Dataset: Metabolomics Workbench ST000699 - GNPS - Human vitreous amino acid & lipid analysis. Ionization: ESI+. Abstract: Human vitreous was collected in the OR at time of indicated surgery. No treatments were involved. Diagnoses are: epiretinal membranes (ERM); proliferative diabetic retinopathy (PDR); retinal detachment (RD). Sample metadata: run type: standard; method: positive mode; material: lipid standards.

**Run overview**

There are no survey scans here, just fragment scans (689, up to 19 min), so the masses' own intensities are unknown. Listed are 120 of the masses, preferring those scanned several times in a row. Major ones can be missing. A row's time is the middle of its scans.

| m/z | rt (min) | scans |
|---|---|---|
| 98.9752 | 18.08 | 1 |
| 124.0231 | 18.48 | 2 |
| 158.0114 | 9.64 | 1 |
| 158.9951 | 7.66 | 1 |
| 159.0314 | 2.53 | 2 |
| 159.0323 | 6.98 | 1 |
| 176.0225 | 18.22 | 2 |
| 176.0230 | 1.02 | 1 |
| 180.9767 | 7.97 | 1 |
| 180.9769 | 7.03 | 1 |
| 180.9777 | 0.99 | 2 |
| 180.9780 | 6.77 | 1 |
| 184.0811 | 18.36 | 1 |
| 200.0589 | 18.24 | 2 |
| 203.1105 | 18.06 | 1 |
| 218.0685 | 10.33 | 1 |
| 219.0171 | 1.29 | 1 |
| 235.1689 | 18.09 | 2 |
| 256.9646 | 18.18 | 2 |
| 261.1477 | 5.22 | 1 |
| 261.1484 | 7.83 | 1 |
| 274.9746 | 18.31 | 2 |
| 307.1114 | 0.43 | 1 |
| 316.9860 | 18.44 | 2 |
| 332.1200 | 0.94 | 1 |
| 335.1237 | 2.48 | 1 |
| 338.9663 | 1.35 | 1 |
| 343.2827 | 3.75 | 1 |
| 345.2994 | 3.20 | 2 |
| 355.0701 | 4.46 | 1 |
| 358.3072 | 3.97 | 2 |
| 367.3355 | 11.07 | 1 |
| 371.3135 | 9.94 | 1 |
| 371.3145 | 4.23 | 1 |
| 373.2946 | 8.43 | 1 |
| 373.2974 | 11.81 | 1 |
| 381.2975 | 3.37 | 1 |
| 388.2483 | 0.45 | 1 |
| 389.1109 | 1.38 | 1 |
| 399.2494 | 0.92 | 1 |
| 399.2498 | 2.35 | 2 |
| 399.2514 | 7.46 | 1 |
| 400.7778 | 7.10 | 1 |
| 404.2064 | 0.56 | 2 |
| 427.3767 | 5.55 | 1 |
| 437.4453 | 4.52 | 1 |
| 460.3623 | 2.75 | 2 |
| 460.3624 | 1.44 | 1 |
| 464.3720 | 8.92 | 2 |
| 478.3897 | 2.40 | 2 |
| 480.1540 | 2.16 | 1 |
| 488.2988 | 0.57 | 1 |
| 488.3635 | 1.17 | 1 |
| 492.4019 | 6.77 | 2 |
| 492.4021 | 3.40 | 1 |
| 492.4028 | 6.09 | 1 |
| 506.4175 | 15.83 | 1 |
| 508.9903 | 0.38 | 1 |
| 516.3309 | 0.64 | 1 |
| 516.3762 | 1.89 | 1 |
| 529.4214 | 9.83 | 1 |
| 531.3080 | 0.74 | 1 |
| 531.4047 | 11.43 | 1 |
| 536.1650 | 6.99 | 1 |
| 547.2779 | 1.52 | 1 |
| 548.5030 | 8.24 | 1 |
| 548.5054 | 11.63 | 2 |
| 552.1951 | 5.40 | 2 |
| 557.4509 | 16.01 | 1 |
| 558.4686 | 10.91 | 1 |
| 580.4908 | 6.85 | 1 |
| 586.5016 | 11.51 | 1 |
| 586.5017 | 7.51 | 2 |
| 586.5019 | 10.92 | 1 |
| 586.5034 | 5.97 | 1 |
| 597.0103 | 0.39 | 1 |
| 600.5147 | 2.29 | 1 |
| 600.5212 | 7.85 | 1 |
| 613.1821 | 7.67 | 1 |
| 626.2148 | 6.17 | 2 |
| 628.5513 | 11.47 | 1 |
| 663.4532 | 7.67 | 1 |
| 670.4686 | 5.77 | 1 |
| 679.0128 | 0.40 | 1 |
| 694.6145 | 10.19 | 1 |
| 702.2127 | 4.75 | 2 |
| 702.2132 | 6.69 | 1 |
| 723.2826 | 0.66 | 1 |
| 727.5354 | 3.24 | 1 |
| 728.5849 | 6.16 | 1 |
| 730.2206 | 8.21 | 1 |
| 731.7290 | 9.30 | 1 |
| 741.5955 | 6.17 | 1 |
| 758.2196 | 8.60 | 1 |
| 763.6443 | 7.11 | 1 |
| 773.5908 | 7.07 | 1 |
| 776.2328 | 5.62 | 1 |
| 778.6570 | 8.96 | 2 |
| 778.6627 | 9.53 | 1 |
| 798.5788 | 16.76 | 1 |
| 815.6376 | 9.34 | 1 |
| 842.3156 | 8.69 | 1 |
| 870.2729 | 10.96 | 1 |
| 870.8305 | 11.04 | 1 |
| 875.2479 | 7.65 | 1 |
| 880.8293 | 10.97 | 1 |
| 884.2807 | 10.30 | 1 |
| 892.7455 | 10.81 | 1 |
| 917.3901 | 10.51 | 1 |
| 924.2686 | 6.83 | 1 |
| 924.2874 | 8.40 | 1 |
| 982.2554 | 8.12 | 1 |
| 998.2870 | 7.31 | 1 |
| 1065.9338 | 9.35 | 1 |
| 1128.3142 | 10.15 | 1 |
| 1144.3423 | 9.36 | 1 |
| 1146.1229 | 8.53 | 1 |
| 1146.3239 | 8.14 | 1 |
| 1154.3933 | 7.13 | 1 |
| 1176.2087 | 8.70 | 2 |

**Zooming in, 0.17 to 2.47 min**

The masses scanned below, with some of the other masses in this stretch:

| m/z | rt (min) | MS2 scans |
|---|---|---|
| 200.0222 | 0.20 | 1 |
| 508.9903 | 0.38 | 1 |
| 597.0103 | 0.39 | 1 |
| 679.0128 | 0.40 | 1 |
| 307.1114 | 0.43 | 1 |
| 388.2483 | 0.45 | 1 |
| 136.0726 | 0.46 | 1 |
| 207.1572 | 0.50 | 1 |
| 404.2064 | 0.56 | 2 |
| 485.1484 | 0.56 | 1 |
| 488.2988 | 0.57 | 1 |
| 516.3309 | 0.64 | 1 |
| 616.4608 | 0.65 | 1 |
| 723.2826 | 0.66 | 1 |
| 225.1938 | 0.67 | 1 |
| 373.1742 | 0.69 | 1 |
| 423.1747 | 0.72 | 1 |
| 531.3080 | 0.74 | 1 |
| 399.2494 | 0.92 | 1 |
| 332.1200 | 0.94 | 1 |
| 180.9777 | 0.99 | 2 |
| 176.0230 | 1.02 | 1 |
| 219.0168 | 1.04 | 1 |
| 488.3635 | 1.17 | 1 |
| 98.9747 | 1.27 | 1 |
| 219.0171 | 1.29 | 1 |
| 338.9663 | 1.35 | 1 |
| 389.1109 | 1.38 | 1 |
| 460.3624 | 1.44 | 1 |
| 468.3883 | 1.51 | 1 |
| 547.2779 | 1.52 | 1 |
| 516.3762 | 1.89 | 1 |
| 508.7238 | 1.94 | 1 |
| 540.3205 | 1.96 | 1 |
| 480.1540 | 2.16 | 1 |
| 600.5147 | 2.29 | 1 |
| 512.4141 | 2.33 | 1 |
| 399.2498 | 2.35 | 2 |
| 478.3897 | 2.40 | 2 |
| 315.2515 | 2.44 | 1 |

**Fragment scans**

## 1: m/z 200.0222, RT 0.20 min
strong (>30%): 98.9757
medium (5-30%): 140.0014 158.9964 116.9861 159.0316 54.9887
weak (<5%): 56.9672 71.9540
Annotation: Likely calcium adduct ion: CaC6H10NO4+.

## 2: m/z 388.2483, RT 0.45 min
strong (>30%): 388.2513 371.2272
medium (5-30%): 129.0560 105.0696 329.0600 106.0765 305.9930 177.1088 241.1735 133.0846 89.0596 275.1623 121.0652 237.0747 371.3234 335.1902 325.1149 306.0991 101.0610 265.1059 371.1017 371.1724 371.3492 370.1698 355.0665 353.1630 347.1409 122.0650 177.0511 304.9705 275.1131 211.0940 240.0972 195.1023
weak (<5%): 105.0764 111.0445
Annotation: By mass alone: 121.0652 C8H9O+, 105.0696 C8H9+, 89.0596 C4H9O2+. No confident formula. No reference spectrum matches.

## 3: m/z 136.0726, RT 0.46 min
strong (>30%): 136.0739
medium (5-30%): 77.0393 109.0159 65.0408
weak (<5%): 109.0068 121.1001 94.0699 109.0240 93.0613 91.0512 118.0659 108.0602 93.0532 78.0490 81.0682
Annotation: Neutral losses: CH3NO to 91.0512. No confident formula. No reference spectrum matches.

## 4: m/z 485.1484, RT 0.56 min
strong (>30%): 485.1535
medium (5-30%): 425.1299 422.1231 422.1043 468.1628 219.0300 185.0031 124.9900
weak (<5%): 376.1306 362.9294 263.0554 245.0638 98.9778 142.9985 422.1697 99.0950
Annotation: Neutral losses: C2H4O2 to 425.1299. By mass alone: 142.9985 C5H3O5+. Formula candidates: C23H25N4O6S+ 0.13. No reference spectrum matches.

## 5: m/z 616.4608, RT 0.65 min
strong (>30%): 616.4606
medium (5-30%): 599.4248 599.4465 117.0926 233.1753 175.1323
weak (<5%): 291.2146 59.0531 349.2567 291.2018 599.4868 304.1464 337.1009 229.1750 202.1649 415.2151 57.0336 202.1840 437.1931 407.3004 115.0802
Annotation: Tentative composition C30H66NO11+. The call may need more than this one scan.

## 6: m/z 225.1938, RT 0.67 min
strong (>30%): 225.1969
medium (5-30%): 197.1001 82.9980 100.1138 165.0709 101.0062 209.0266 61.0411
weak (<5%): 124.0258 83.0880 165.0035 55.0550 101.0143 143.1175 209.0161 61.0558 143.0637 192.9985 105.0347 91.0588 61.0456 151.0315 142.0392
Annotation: Ion formula C13H25N2O+; adduct and structure open.

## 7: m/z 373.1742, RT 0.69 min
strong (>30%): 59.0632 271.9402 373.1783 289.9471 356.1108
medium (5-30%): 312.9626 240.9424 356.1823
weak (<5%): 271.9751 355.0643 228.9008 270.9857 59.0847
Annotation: Tentative composition C20H25N2O5+. Another ion of the same compound would help confirm this. Some main peaks are unassigned, so the spectrum may be mixed.

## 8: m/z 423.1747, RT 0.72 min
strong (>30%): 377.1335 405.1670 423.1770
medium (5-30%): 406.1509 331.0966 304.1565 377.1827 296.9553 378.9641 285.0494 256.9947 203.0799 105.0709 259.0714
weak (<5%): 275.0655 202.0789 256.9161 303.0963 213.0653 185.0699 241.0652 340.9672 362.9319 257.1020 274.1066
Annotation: Neutral losses: NH3 to 406.1509, H2O to 405.1670, C2H6O to 377.1335. Formula candidates: C20H27N2O8+ 0.67. The first would be C20H26N2O8 as [M+H]+. Assuming C20H27N2O8+: fragment formulas: 406.1509 C20H24NO8+, 405.1670 C20H25N2O7+, 377.1335 C18H21N2O7+, 304.1565 C17H22NO4+, 275.0655 C13H11N2O5+, 259.0714 C13H11N2O4+, 105.0709 C8H9+. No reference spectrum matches.

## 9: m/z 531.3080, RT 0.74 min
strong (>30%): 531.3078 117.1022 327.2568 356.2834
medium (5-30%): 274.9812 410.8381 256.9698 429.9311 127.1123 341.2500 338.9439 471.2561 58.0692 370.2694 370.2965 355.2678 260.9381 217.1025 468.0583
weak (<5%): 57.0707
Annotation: By mass alone: 127.1123 C8H15O+, 117.1022 C5H13N2O+. No confident formula. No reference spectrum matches.

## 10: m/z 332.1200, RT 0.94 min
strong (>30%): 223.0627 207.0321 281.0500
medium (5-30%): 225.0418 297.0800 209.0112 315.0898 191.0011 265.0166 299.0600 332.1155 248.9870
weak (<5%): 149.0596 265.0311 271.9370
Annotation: Reads as siloxane background ion.

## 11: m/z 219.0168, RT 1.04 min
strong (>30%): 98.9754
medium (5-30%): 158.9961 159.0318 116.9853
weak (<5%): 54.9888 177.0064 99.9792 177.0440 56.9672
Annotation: Reads as metal adduct ion.

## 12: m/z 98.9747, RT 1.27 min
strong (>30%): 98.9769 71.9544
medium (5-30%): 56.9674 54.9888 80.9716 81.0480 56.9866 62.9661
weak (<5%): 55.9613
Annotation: Reads as inorganic or metal-containing ion.

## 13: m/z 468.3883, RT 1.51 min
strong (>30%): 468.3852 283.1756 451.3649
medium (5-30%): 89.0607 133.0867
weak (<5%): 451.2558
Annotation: Neutral losses: NH3 to 451.3649. By mass alone: 133.0867 C6H13O3+, 89.0607 C4H9O2+. Commonly read as 133.0867 (polyethylene glycol unit), 89.0607 (polyethylene glycol unit), though other structures fit. No confident formula. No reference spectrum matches.

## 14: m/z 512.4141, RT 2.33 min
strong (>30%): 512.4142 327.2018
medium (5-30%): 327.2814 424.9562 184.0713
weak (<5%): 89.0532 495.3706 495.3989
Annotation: [M+NH4]+ of C26H54O8; a weak lead is Dodecylheptaglycol, CCCCCCCCCCCCOCCOCCOCCOCCOCCOCCOCCO or something close to it.
Fragment ions:
  327.2018: C14H31O8+
  512.4142: precursor

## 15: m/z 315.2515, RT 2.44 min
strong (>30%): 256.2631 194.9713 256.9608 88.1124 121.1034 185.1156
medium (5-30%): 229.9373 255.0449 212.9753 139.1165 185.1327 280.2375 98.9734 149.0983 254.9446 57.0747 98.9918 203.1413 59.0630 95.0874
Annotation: Tentative composition C18H35O4+. Some main peaks are unassigned, so the spectrum may be mixed.

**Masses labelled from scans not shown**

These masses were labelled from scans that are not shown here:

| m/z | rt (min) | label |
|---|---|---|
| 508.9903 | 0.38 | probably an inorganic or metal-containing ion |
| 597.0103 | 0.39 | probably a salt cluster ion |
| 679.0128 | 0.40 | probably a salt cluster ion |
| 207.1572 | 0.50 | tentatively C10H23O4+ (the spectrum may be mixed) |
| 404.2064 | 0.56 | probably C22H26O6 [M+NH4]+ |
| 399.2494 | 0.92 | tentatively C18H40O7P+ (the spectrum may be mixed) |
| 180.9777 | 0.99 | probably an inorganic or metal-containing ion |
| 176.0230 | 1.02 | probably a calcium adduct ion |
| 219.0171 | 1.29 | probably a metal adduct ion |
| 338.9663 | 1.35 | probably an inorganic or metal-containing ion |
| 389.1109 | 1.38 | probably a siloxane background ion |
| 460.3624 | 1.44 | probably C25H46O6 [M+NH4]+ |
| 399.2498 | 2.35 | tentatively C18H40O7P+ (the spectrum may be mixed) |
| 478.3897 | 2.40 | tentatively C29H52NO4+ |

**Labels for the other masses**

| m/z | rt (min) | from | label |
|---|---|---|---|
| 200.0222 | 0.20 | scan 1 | probably a calcium adduct ion |
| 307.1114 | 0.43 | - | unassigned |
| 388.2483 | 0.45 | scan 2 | unassigned |
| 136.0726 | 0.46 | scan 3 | unassigned |
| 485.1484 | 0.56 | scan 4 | unassigned |
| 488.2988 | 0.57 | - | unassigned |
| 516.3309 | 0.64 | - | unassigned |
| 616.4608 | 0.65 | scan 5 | tentatively C30H66NO11+ |
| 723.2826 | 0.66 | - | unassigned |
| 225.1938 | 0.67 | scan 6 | probably C13H25N2O+ |
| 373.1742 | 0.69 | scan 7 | tentatively C20H25N2O5+ (the spectrum may be mixed) |
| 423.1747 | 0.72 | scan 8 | unassigned |
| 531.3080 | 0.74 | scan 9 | unassigned |
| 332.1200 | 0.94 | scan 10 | probably a siloxane background ion |
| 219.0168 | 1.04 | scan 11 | probably a metal adduct ion |
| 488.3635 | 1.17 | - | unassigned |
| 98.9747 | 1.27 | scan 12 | probably an inorganic or metal-containing ion |
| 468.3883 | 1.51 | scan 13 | unassigned |
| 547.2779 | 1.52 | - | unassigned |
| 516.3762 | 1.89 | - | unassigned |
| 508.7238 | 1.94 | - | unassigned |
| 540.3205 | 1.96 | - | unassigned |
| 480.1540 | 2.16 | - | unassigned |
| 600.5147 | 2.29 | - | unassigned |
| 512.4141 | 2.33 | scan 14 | tentatively Dodecylheptaglycol or an isomer, C26H54O8 [M+NH4]+, usually a lab contaminant |
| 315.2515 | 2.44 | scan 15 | tentatively C18H35O4+ (the spectrum may be mixed) |